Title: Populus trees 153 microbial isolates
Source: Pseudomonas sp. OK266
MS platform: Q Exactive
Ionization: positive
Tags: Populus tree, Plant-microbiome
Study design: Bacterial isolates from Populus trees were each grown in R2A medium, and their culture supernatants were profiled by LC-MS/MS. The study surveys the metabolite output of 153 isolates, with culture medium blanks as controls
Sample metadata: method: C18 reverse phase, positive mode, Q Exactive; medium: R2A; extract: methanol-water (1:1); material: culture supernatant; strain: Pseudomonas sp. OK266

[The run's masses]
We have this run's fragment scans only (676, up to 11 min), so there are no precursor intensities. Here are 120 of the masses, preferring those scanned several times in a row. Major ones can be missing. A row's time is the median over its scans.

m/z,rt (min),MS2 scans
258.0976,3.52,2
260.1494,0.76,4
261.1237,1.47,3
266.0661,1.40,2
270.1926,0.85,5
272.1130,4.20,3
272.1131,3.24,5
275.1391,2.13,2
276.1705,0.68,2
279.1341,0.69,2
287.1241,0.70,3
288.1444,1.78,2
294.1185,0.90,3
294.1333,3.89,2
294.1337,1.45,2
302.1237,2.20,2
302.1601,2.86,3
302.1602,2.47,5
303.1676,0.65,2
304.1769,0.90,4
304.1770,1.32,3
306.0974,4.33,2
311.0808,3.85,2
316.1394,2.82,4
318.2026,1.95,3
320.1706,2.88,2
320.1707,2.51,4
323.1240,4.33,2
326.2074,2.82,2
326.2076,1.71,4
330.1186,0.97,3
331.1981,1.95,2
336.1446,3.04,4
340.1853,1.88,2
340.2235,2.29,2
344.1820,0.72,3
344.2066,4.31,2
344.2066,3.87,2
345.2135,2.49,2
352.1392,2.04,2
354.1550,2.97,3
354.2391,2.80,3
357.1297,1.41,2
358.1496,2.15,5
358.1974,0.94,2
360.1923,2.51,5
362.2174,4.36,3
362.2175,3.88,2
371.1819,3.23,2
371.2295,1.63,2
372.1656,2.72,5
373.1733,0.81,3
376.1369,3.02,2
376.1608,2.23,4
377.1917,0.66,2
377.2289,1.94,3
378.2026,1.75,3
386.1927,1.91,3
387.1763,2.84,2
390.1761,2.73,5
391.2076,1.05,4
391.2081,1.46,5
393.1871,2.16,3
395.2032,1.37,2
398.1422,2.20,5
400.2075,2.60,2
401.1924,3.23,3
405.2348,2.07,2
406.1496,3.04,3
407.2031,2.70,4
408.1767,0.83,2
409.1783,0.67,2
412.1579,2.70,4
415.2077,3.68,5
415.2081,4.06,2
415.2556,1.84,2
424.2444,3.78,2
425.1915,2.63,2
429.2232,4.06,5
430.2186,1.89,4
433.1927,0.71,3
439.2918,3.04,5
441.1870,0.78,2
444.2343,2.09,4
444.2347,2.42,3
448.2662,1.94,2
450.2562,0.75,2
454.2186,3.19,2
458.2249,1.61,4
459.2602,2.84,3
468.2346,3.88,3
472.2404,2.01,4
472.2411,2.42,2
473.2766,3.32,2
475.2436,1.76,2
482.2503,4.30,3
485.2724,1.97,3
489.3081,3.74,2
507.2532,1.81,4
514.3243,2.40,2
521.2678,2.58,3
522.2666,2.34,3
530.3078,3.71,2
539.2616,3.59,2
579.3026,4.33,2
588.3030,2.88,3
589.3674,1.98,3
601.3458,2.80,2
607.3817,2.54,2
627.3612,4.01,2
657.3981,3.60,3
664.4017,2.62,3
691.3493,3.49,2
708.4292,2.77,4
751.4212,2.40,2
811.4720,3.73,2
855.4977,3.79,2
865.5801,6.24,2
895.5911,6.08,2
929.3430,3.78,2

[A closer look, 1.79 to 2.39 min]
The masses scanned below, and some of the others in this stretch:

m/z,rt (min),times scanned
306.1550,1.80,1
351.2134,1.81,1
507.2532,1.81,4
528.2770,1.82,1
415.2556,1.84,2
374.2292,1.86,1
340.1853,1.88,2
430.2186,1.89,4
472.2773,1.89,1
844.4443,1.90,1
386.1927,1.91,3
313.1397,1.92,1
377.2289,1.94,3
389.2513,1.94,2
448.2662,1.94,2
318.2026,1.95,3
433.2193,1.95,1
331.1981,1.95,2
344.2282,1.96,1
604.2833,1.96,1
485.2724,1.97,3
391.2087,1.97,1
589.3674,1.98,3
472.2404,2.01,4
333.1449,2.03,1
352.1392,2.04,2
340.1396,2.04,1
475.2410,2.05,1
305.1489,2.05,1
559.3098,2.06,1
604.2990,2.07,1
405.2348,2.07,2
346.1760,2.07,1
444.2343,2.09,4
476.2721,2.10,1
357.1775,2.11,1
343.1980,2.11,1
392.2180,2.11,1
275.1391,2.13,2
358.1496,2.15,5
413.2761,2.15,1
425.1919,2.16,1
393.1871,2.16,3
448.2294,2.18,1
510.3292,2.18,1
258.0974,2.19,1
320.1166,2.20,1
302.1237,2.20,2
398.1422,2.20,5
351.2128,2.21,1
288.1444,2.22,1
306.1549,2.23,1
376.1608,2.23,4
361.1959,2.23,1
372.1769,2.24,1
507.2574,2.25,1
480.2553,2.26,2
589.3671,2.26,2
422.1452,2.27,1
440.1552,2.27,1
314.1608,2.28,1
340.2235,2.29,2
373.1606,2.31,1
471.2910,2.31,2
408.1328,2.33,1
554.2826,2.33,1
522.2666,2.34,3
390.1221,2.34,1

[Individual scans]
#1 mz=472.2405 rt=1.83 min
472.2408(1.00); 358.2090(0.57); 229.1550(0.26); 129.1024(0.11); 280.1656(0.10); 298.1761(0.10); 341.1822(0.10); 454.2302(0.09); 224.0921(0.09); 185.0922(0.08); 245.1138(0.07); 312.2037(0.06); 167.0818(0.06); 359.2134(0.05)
C20H34N5O8+; most likely C20H33N5O8 as [M+H]+. No structure assigned.
Peak assignments:
472.2408: C20H34N5O8+ precursor
454.2302: C20H32N5O7+ (loss of H2O)
358.2090: C15H28N5O5+
341.1822: C15H25N4O5+
312.2037: C14H26N5O3+
298.1761: C14H24N3O4+
280.1656: C14H22N3O3+
245.1138: C10H17N2O5+
229.1550: C11H21N2O3+
224.0921: C11H14NO4+
185.0922: C8H13N2O3+
167.0818: C8H11N2O2+

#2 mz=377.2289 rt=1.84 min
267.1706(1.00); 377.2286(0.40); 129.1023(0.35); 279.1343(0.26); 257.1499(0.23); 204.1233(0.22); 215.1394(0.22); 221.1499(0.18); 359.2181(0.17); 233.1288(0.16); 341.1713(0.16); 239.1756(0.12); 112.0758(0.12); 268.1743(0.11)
C17H33N2O7+; most likely C17H32N2O7 as [M+H]+. No structure assigned.
Peak assignments:
377.2286: C17H33N2O7+ precursor
359.2181: C17H31N2O6+ (loss of H2O)
279.1343: C14H19N2O4+
267.1706: C14H23N2O3+
257.1499: C12H21N2O4+
239.1756: C13H23N2O2+
221.1499: C9H21N2O4+
215.1394: C10H19N2O3+
204.1233: C9H18NO4+
112.0758: C6H10NO+

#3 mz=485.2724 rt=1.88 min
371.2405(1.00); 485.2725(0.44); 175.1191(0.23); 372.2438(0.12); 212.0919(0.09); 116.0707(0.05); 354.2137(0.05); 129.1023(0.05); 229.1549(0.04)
Best ion formula, uncertain: C21H37N6O7+.
Peak assignments:
485.2725: C21H37N6O7+ precursor
371.2405: C16H31N6O4+
354.2137: C16H28N5O4+
229.1549: C11H21N2O3+
212.0919: C10H14NO4+
175.1191: C6H15N4O2+
116.0707: C5H10NO2+

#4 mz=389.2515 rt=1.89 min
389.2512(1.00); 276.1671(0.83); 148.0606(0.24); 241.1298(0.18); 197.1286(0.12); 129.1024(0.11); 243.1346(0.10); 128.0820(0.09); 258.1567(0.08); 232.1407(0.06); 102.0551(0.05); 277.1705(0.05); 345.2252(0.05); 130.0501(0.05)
C16H33N6O5+; most likely C16H32N6O5 as [M+H]+. No structure assigned. Likely class: Polypeptides.
Peak assignments:
389.2512: C16H33N6O5+ precursor
345.2252: C14H29N6O4+ (loss of C2H4O)
276.1671: C10H22N5O4+
258.1567: C10H20N5O3+
243.1346: C11H19N2O4+
241.1298: C10H17N4O3+
232.1407: C8H18N5O3+
197.1286: C10H17N2O2+
148.0606: C5H10NO4+
130.0501: C5H8NO3+
128.0820: C5H10N3O+
102.0551: C4H8NO2+

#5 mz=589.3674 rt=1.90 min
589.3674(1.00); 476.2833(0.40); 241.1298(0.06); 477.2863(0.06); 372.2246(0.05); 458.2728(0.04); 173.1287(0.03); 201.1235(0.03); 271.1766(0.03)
C25H49N8O8+; most likely C25H48N8O8 as [M+H]+. No structure assigned.
Peak assignments:
589.3674: C25H49N8O8+ precursor
476.2833: C19H38N7O7+
458.2728: C19H36N7O6+
372.2246: C16H30N5O5+
271.1766: C12H23N4O3+
241.1298: C10H17N4O3+
201.1235: C9H17N2O3+
173.1287: C8H17N2O2+

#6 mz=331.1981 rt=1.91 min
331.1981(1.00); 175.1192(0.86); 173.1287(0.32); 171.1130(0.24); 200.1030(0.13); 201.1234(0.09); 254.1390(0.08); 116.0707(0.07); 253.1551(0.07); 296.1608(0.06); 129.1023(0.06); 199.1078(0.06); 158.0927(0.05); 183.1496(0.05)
C14H27N4O5+; most likely C14H26N4O5 as [M+H]+. No structure assigned.
Peak assignments:
331.1981: C14H27N4O5+ precursor
296.1608: C14H22N3O4+ (loss of H2O + NH3)
254.1390: C13H20NO4+ (loss of CH7N3O)
253.1551: C13H21N2O3+ (loss of CH6N2O2)
201.1234: C9H17N2O3+
200.1030: C8H14N3O3+
199.1078: C9H15N2O3+
183.1496: C10H19N2O+
175.1192: C6H15N4O2+
173.1287: C8H17N2O2+
171.1130: C8H15N2O2+
158.0927: C6H12N3O2+
116.0707: C5H10NO2+

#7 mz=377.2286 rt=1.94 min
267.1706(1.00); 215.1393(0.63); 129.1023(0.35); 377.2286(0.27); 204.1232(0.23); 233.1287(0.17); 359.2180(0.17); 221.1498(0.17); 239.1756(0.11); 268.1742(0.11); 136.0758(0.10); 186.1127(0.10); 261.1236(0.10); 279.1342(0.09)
C17H33N2O7+; most likely C17H32N2O7 as [M+H]+. No structure assigned.
Peak assignments:
377.2286: C17H33N2O7+ precursor
359.2180: C17H31N2O6+ (loss of H2O)
279.1342: C14H19N2O4+
267.1706: C14H23N2O3+
261.1236: C14H17N2O3+
239.1756: C13H23N2O2+
221.1498: C9H21N2O4+
215.1393: C10H19N2O3+
204.1232: C9H18NO4+
186.1127: C9H16NO3+
136.0758: C8H10NO+

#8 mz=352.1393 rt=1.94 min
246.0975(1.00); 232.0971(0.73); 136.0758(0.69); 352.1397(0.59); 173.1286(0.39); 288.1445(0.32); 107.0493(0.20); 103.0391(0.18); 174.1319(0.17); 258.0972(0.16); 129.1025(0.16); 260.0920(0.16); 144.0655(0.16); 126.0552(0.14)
Composition C17H22NO7+; not identified further. Likely class: Carboxylic acids and derivatives.
Peak assignments:
352.1397: C17H22NO7+ precursor
260.0920: C14H14NO4+ (loss of C3H8O3)
258.0972: C11H16NO6+ (loss of C6H6O)
246.0975: C10H16NO6+
232.0971: C13H14NO3+
144.0655: C6H10NO3+
136.0758: C8H10NO+
126.0552: C6H8NO2+
107.0493: C7H7O+
103.0391: C4H7O3+

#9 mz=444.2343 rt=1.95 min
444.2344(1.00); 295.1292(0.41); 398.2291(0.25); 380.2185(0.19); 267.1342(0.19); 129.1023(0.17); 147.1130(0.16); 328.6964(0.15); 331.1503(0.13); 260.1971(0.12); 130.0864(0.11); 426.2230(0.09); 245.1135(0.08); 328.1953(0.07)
C20H34N3O8+; most likely C20H33N3O8 as [M+H]+. No structure assigned.
Peak assignments:
444.2344: C20H34N3O8+ precursor
426.2230: C20H32N3O7+ (loss of H2O)
398.2291: C19H32N3O6+ (loss of CH2O2)
380.2185: C19H30N3O5+ (loss of CH2O2 + H2O)
331.1503: C14H23N2O7+
295.1292: C14H19N2O5+
267.1342: C13H19N2O4+
260.1971: C12H26N3O3+
245.1135: C10H17N2O5+
147.1130: C6H15N2O2+
130.0864: C6H12NO2+

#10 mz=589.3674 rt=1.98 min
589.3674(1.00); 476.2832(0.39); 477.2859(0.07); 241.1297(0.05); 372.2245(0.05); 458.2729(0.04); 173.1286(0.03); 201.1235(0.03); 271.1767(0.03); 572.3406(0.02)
C25H49N8O8+; most likely C25H48N8O8 as [M+H]+. No structure assigned.
Peak assignments:
589.3674: C25H49N8O8+ precursor
572.3406: C25H46N7O8+ (loss of NH3)
476.2832: C19H38N7O7+
458.2729: C19H36N7O6+
372.2245: C16H30N5O5+
271.1767: C12H23N4O3+
241.1297: C10H17N4O3+
201.1235: C9H17N2O3+
173.1286: C8H17N2O2+

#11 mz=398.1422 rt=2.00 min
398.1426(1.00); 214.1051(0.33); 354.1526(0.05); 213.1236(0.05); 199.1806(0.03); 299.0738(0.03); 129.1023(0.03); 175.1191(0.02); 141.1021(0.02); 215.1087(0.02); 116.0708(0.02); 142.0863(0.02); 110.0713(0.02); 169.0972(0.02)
C16H25NNaO9+; most likely C16H25NO9 as [M+Na]+. No structure assigned. Another ion of the same compound would help confirm this.
Peak assignments:
398.1426: C16H25NNaO9+ precursor
354.1526: C15H25NNaO7+ (loss of CO2)
299.0738: C11H16NaO8+ (loss of C5H9NO)
214.1051: C8H17NNaO4+
142.0863: C7H12NO2+
116.0708: C5H10NO2+

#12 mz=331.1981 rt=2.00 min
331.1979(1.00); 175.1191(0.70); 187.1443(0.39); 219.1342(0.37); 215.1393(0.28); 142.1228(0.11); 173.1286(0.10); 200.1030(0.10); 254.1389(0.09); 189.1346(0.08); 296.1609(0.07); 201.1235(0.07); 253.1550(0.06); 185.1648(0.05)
C14H27N4O5+; most likely C14H26N4O5 as [M+H]+. No structure assigned.
Peak assignments:
331.1979: C14H27N4O5+ precursor
296.1609: C14H22N3O4+ (loss of H2O + NH3)
254.1389: C13H20NO4+ (loss of CH7N3O)
253.1550: C13H21N2O3+ (loss of CH6N2O2)
219.1342: C9H19N2O4+
215.1393: C10H19N2O3+
201.1235: C9H17N2O3+
200.1030: C8H14N3O3+
189.1346: C7H17N4O2+
187.1443: C9H19N2O2+
185.1648: C10H21N2O+
175.1191: C6H15N4O2+
173.1286: C8H17N2O2+
142.1228: C8H16NO+

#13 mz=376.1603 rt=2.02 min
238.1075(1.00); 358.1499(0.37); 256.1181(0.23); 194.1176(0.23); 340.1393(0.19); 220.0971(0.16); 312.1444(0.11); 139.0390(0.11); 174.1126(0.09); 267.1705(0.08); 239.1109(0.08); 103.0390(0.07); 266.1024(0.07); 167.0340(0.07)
Elutes with scan 11, and the two masses fit one molecule, C16H25NO9, as [M+Na]+ there and [M+H]+ here. So this ion is probably C16H26NO9+.
Peak assignments:
358.1499: C16H24NO8+ (loss of H2O)
340.1393: C16H22NO7+ (loss of 2 H2O)
312.1444: C15H22NO6+ (loss of CH2O2 + H2O)
266.1024: C13H16NO5+
256.1181: C12H18NO5+
238.1075: C12H16NO4+
194.1176: C11H16NO2+
174.1126: C8H16NO3+
167.0340: C8H7O4+
139.0390: C7H7O3+
103.0390: C4H7O3+

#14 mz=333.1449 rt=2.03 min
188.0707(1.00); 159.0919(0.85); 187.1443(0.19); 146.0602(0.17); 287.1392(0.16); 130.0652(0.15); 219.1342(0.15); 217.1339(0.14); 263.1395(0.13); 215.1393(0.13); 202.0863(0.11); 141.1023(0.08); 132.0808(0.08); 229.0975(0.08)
C17H21N2O5+; most likely C17H20N2O5 as [M+H]+. No structure assigned. Likely class: Carboxylic acids and derivatives.
Peak assignments:
287.1392: C16H19N2O3+ (loss of CH2O2)
263.1395: C14H19N2O3+ (loss of C3H2O2)
229.0975: C13H13N2O2+
217.1339: C13H17N2O+
202.0863: C12H12NO2+
188.0707: C11H10NO2+
159.0919: C10H11N2+
146.0602: C9H8NO+
141.1023: C7H13N2O+
132.0808: C9H10N+
130.0652: C9H8N+
Structure candidates for C17H20N2O5 [M+H]+, most likely first:
12% CC(CCC(=O)NC(Cc1c[nH]c2ccccc12)C(=O)O)C(=O)O
8% O=C(O)CCCCC(=O)NC(Cc1c[nH]c2ccccc12)C(=O)O (in silico)
4% CCOC(=O)CCC(=O)NC(Cc1c[nH]c2ccccc12)C(=O)O
3% CC(CCC(=O)O)C(=O)NC(Cc1c[nH]c2ccccc12)C(=O)O
73% something else

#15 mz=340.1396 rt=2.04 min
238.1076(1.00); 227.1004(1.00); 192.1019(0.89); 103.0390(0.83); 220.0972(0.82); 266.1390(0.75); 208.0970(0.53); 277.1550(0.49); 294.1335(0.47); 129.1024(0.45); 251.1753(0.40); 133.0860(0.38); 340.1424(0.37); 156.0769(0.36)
Best ion formula, uncertain: C16H22NO7+.
Peak assignments:
340.1424: C16H22NO7+ precursor
294.1335: C15H20NO5+ (loss of CH2O2)
266.1390: C14H20NO4+ (loss of C2H2O3)
238.1076: C12H16NO4+
220.0972: C12H14NO3+
208.0970: C11H14NO3+
192.1019: C11H14NO2+
133.0860: C6H13O3+
103.0390: C4H7O3+

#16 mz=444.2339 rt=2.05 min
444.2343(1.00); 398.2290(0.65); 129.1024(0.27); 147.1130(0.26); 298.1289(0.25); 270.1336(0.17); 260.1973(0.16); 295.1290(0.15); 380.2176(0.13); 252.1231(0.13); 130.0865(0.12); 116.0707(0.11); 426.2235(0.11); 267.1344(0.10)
C20H34N3O8+; most likely C20H33N3O8 as [M+H]+. No structure assigned.
Peak assignments:
444.2343: C20H34N3O8+ precursor
426.2235: C20H32N3O7+ (loss of H2O)
398.2290: C19H32N3O6+ (loss of CH2O2)
380.2176: C19H30N3O5+ (loss of CH2O2 + H2O)
298.1289: C14H20NO6+
295.1290: C14H19N2O5+
270.1336: C13H20NO5+
267.1344: C13H19N2O4+
260.1973: C12H26N3O3+
252.1231: C13H18NO4+
147.1130: C6H15N2O2+
130.0865: C6H12NO2+
116.0707: C5H10NO2+

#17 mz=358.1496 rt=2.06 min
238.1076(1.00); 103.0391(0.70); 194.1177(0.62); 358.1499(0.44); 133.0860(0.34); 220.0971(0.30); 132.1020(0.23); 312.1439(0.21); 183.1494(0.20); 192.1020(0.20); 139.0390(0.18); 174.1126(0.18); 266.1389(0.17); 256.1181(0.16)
Best ion formula, uncertain: C16H24NO8+.
Peak assignments:
358.1499: C16H24NO8+ precursor
312.1439: C15H22NO6+ (loss of CH2O2)
266.1389: C14H20NO4+ (loss of C2H4O4)
256.1181: C12H18NO5+
238.1076: C12H16NO4+
220.0971: C12H14NO3+
194.1177: C11H16NO2+
192.1020: C11H14NO2+
174.1126: C8H16NO3+
139.0390: C7H7O3+
133.0860: C6H13O3+
132.1020: C6H14NO2+
103.0391: C4H7O3+

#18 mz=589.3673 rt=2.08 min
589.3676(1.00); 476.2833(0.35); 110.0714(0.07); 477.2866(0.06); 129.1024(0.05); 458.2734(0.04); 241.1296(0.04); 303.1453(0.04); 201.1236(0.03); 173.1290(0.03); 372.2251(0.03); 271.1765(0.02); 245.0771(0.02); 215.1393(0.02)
C25H49N8O8+; most likely C25H48N8O8 as [M+H]+. No structure assigned.
Peak assignments:
589.3676: C25H49N8O8+ precursor
476.2833: C19H38N7O7+
372.2251: C16H30N5O5+
271.1765: C12H23N4O3+
245.0771: C9H13N2O6+
241.1296: C10H17N4O3+
215.1393: C10H19N2O3+
201.1236: C9H17N2O3+
173.1290: C8H17N2O2+
110.0714: C5H8N3+

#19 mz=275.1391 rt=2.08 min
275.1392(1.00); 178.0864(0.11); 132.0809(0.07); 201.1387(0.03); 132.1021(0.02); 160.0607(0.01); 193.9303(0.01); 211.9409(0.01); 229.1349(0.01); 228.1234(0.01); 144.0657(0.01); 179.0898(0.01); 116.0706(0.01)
C15H19N2O3+; most likely C15H18N2O3 as [M+H]+. No structure assigned.
Peak assignments:
275.1392: C15H19N2O3+ precursor
201.1387: C13H17N2+ (loss of C2H2O3)
178.0864: C10H12NO2+ (loss of C5H7NO)
144.0657: C6H10NO3+
132.1021: C6H14NO2+
132.0809: C9H10N+
116.0706: C5H10NO2+
Structure candidates for C15H18N2O3 [M+H]+, most likely first:
16% O=C(O)C1Cc2ccccc2CN1C(=O)C1CCCN1
5% O=C(O)C1c2ccccc2CCN1C(=O)C1CCCN1
3% O=C(O)C1CCCN1C(=O)C1Cc2ccccc2CN1
76% something else

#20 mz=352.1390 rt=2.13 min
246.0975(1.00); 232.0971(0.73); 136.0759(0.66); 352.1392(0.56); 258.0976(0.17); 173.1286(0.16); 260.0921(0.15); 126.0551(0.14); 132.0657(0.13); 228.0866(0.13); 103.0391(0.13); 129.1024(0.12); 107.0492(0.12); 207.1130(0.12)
Composition C17H22NO7+; not identified further. Likely class: Carboxylic acids and derivatives.
Peak assignments:
352.1392: C17H22NO7+ precursor
260.0921: C14H14NO4+ (loss of C3H8O3)
258.0976: C11H16NO6+ (loss of C6H6O)
246.0975: C10H16NO6+
232.0971: C13H14NO3+
228.0866: C10H14NO5+
136.0759: C8H10NO+
132.0657: C5H10NO3+
126.0551: C6H8NO2+
107.0492: C7H7O+
103.0391: C4H7O3+

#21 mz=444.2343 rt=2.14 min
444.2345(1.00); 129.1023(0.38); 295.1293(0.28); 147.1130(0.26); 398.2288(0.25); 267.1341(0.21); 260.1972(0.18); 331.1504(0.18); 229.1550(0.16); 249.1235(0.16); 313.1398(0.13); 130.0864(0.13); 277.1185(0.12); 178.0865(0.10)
C20H34N3O8+; most likely C20H33N3O8 as [M+H]+. No structure assigned.
Peak assignments:
444.2345: C20H34N3O8+ precursor
398.2288: C19H32N3O6+ (loss of CH2O2)
331.1504: C14H23N2O7+
313.1398: C14H21N2O6+
295.1293: C14H19N2O5+
267.1341: C13H19N2O4+
260.1972: C12H26N3O3+
249.1235: C13H17N2O3+
229.1550: C11H21N2O3+
178.0865: C10H12NO2+
147.1130: C6H15N2O2+
130.0864: C6H12NO2+

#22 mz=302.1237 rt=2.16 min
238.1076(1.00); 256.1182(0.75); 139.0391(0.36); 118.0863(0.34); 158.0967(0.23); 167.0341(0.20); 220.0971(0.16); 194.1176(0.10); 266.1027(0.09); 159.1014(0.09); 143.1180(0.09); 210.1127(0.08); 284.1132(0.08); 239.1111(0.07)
C13H20NO7+; most likely C13H19NO7 as [M+H]+. No structure assigned. Likely class: Carboxylic acids and derivatives.
Peak assignments:
284.1132: C13H18NO6+ (loss of H2O)
266.1027: C13H16NO5+ (loss of 2 H2O)
256.1182: C12H18NO5+ (loss of CH2O2)
238.1076: C12H16NO4+ (loss of CH2O2 + H2O)
220.0971: C12H14NO3+
210.1127: C11H16NO3+ (loss of C2H4O4)
194.1176: C11H16NO2+
167.0341: C8H7O4+
158.0967: C11H12N+
139.0391: C7H7O3+
118.0863: C5H12NO2+

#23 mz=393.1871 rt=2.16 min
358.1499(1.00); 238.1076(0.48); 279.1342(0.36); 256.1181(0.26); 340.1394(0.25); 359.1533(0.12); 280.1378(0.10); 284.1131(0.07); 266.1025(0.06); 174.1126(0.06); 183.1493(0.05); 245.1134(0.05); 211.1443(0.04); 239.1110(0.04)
Comes out with scan 11, and together they fit one molecule, C16H25NO9, as [M+Na]+ there and [M+NH4]+ here. That would make the ion C16H29N2O9+.
Peak assignments:
358.1499: C16H24NO8+ (loss of H2O + NH3)
340.1394: C16H22NO7+ (loss of 2 H2O + NH3)
284.1131: C13H18NO6+
279.1342: C14H19N2O4+
266.1025: C13H16NO5+
256.1181: C12H18NO5+
245.1134: C10H17N2O5+
211.1443: C11H19N2O2+
183.1493: C10H19N2O+
174.1126: C8H16NO3+

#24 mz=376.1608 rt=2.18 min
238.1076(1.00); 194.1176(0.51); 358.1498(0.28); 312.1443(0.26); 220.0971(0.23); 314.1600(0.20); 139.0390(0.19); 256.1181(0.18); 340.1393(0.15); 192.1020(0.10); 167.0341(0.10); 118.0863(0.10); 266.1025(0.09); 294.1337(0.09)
Comes out with scan 11, and the two masses fit one molecule, C16H25NO9, as [M+Na]+ there and [M+H]+ here. The ion is then C16H26NO9+.
Peak assignments:
358.1498: C16H24NO8+ (loss of H2O)
340.1393: C16H22NO7+ (loss of 2 H2O)
314.1600: C15H24NO6+ (loss of CH2O3)
312.1443: C15H22NO6+ (loss of CH2O2 + H2O)
294.1337: C15H20NO5+
266.1025: C13H16NO5+
256.1181: C12H18NO5+
238.1076: C12H16NO4+
194.1176: C11H16NO2+
192.1020: C11H14NO2+
167.0341: C8H7O4+
139.0390: C7H7O3+
118.0863: C5H12NO2+

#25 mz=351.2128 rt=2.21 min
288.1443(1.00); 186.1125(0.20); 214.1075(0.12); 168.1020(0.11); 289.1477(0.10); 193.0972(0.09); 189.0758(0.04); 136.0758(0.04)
Best ion formula, uncertain: C15H31N2O7+. Another ion of the same compound would help confirm this.
Peak assignments:
288.1443: C13H22NO6+
193.0972: C10H13N2O2+
189.0758: C8H13O5+
186.1125: C9H16NO3+
168.1020: C9H14NO2+
136.0758: C8H10NO+

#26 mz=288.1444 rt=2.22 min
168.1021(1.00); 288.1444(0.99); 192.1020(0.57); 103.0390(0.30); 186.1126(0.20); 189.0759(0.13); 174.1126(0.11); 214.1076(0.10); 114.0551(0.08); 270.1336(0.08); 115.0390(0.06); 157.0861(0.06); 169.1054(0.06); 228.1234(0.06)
Composition C13H22NO6+; not identified further.
Peak assignments:
288.1444: C13H22NO6+ precursor
270.1336: C13H20NO5+ (loss of H2O)
228.1234: C11H18NO4+ (loss of C2H4O2)
214.1076: C10H16NO4+ (loss of C3H6O2)
192.1020: C11H14NO2+
189.0759: C8H13O5+ (loss of C5H9NO)
186.1126: C9H16NO3+
174.1126: C8H16NO3+
168.1021: C9H14NO2+
157.0861: C8H13O3+
115.0390: C5H7O3+
114.0551: C5H8NO2+
103.0390: C4H7O3+

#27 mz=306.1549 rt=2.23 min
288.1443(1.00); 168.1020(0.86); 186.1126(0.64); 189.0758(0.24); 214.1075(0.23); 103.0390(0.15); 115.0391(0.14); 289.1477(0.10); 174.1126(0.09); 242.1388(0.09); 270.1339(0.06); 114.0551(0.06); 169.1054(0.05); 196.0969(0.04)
C13H24NO7+; most likely C13H23NO7 as [M+H]+. No structure assigned.
Peak assignments:
288.1443: C13H22NO6+ (loss of H2O)
270.1339: C13H20NO5+ (loss of 2 H2O)
242.1388: C12H20NO4+ (loss of CH2O2 + H2O)
214.1075: C10H16NO4+ (loss of C3H8O3)
196.0969: C10H14NO3+
189.0758: C8H13O5+
186.1126: C9H16NO3+
174.1126: C8H16NO3+
168.1020: C9H14NO2+
115.0391: C5H7O3+
114.0551: C5H8NO2+
103.0390: C4H7O3+

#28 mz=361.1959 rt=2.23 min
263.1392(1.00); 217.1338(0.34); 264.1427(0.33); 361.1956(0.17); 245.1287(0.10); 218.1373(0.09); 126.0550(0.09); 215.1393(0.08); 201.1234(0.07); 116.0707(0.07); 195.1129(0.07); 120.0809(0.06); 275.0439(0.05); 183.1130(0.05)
C16H29N2O7+; most likely C16H28N2O7 as [M+H]+. No structure assigned. This scan alone may not settle the call.
Peak assignments:
361.1956: C16H29N2O7+ precursor
263.1392: C14H19N2O3+
245.1287: C14H17N2O2+
217.1338: C13H17N2O+
215.1393: C10H19N2O3+
201.1234: C9H17N2O3+
195.1129: C10H15N2O2+
183.1130: C9H15N2O2+
126.0550: C6H8NO2+
120.0809: C8H10N+
116.0707: C5H10NO2+

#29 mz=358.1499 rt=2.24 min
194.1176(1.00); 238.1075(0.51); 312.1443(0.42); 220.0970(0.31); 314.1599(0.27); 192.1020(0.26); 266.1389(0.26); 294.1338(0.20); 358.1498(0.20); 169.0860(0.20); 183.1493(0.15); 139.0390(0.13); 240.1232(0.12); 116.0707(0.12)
Composition C16H24NO8+; not identified further.
Peak assignments:
358.1498: C16H24NO8+ precursor
314.1599: C15H24NO6+ (loss of CO2)
312.1443: C15H22NO6+ (loss of CH2O2)
294.1338: C15H20NO5+ (loss of CH2O2 + H2O)
266.1389: C14H20NO4+ (loss of C2H4O4)
240.1232: C12H18NO4+
238.1075: C12H16NO4+
220.0970: C12H14NO3+
194.1176: C11H16NO2+
192.1020: C11H14NO2+
169.0860: C9H13O3+
139.0390: C7H7O3+
116.0707: C5H10NO2+

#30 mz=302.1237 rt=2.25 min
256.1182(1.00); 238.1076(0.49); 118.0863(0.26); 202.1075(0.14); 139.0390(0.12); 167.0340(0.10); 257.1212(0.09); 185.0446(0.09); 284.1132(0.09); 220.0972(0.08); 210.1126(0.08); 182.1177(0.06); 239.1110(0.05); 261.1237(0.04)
C13H20NO7+; most likely C13H19NO7 as [M+H]+. No structure assigned. Likely class: Carboxylic acids and derivatives.
Peak assignments:
284.1132: C13H18NO6+ (loss of H2O)
256.1182: C12H18NO5+ (loss of CH2O2)
238.1076: C12H16NO4+ (loss of CH2O2 + H2O)
220.0972: C12H14NO3+
210.1126: C11H16NO3+ (loss of C2H4O4)
202.1075: C9H16NO4+
185.0446: C8H9O5+
182.1177: C10H16NO2+
167.0340: C8H7O4+
139.0390: C7H7O3+
118.0863: C5H12NO2+

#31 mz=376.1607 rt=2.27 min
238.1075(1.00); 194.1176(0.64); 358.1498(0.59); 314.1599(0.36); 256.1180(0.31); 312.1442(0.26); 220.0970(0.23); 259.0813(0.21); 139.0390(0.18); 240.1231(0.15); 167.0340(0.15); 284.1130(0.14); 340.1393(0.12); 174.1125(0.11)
This mass peaks at the same time as that of scan 11, and together they fit one molecule, C16H25NO9, as [M+Na]+ there and [M+H]+ here. The ion is then C16H26NO9+.
Peak assignments:
358.1498: C16H24NO8+ (loss of H2O)
340.1393: C16H22NO7+ (loss of 2 H2O)
314.1599: C15H24NO6+ (loss of CH2O3)
312.1442: C15H22NO6+ (loss of CH2O2 + H2O)
284.1130: C13H18NO6+ (loss of C3H8O3)
259.0813: C11H15O7+
256.1180: C12H18NO5+
240.1231: C12H18NO4+
238.1075: C12H16NO4+
194.1176: C11H16NO2+
174.1125: C8H16NO3+
167.0340: C8H7O4+
139.0390: C7H7O3+

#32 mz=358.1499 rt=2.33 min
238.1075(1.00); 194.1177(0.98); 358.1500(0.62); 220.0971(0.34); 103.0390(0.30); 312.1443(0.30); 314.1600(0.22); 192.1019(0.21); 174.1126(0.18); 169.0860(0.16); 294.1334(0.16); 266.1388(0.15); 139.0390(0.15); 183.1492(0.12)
Composition C16H24NO8+; not identified further.
Peak assignments:
358.1500: C16H24NO8+ precursor
314.1600: C15H24NO6+ (loss of CO2)
312.1443: C15H22NO6+ (loss of CH2O2)
294.1334: C15H20NO5+ (loss of CH2O2 + H2O)
266.1388: C14H20NO4+ (loss of C2H4O4)
238.1075: C12H16NO4+
220.0971: C12H14NO3+
194.1177: C11H16NO2+
192.1019: C11H14NO2+
174.1126: C8H16NO3+
169.0860: C9H13O3+
139.0390: C7H7O3+
103.0390: C4H7O3+

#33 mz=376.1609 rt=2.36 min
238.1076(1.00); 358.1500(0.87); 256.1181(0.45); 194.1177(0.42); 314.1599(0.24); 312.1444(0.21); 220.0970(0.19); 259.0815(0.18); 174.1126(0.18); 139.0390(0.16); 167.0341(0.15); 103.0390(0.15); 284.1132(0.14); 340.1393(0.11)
This mass peaks at the same time as that of scan 11, and the two masses fit one molecule, C16H25NO9, as [M+Na]+ there and [M+H]+ here. The ion is then C16H26NO9+.
Peak assignments:
358.1500: C16H24NO8+ (loss of H2O)
340.1393: C16H22NO7+ (loss of 2 H2O)
314.1599: C15H24NO6+ (loss of CH2O3)
312.1444: C15H22NO6+ (loss of CH2O2 + H2O)
284.1132: C13H18NO6+ (loss of C3H8O3)
259.0815: C11H15O7+
256.1181: C12H18NO5+
238.1076: C12H16NO4+
194.1177: C11H16NO2+
174.1126: C8H16NO3+
167.0341: C8H7O4+
139.0390: C7H7O3+
103.0390: C4H7O3+

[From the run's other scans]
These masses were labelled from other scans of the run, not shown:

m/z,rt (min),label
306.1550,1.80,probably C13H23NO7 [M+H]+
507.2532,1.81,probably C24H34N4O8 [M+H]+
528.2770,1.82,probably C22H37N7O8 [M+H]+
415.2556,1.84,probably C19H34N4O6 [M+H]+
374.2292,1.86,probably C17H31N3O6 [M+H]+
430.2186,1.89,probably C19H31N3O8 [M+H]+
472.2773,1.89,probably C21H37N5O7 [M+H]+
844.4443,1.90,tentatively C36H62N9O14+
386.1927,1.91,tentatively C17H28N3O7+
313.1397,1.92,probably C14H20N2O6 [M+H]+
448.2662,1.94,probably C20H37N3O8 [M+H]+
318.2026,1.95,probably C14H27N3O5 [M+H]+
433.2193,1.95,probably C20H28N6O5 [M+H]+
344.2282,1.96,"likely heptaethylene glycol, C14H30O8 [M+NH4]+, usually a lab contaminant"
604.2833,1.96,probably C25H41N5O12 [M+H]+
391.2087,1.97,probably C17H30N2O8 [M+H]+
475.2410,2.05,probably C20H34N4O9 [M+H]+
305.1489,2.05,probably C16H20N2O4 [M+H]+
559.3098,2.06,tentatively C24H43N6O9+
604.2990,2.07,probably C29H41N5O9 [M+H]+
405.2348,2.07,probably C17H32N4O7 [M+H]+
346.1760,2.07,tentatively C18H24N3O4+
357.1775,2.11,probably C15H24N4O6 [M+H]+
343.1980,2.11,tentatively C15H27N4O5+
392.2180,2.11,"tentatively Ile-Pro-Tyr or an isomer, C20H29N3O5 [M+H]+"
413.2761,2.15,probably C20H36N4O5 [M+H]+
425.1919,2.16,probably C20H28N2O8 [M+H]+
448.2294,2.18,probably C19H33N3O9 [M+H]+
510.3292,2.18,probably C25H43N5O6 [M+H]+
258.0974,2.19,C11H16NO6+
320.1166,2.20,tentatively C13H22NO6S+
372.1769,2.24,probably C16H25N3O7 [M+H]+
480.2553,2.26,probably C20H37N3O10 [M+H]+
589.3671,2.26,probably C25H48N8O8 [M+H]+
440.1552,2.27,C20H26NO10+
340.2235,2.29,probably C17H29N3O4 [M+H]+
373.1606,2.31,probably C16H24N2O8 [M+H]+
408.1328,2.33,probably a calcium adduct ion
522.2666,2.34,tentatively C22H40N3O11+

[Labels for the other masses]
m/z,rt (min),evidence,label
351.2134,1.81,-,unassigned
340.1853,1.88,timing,probably [M+Na]+ of the molecule that gives 318.2026 (C14H27N3O5)
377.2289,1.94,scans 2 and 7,probably C17H32N2O7 [M+H]+
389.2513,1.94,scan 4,probably C16H32N6O5 [M+H]+
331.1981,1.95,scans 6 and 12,probably C14H26N4O5 [M+H]+
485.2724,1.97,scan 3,tentatively C21H37N6O7+
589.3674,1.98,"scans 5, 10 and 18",probably C25H48N8O8 [M+H]+
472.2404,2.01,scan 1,probably C20H33N5O8 [M+H]+
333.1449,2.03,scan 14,probably C17H20N2O5 [M+H]+
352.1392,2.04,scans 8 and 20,C17H22NO7+
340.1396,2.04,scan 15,tentatively C16H22NO7+
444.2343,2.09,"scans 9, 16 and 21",probably C20H33N3O8 [M+H]+
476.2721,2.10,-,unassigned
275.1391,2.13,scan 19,probably C15H18N2O3 [M+H]+
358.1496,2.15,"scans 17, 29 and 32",tentatively C16H24NO8+
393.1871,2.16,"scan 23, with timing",probably [M+NH4]+ of the molecule that gives 398.1422 (C16H25NO9)
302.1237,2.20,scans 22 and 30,probably C13H19NO7 [M+H]+
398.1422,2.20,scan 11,probably C16H25NO9 [M+Na]+
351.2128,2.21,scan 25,tentatively C15H31N2O7+
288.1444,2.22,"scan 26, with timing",probably [M+H-H2O]+ of the molecule that gives 306.1549 (C13H23NO7)
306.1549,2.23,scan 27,probably C13H23NO7 [M+H]+
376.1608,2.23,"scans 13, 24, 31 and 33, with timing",probably [M+H]+ of the molecule that gives 398.1422 (C16H25NO9)
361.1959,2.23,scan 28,probably C16H28N2O7 [M+H]+
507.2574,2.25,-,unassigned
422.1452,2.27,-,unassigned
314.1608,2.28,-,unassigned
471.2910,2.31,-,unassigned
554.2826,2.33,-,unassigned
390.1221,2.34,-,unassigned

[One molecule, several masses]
- At 1.95 min, 2 masses probably come from one molecule, C14H27N3O5: 318.2026 [M+H]+ and 340.1853 [M+Na]+.
- At 2.20 min, 3 masses probably come from one molecule, C16H25NO9: 398.1422 [M+Na]+, 376.1608 [M+H]+ and 393.1871 [M+NH4]+.
- At 2.23 min, 2 masses probably come from one molecule, C13H23NO7: 306.1549 [M+H]+ and 288.1444 [M+H-H2O]+.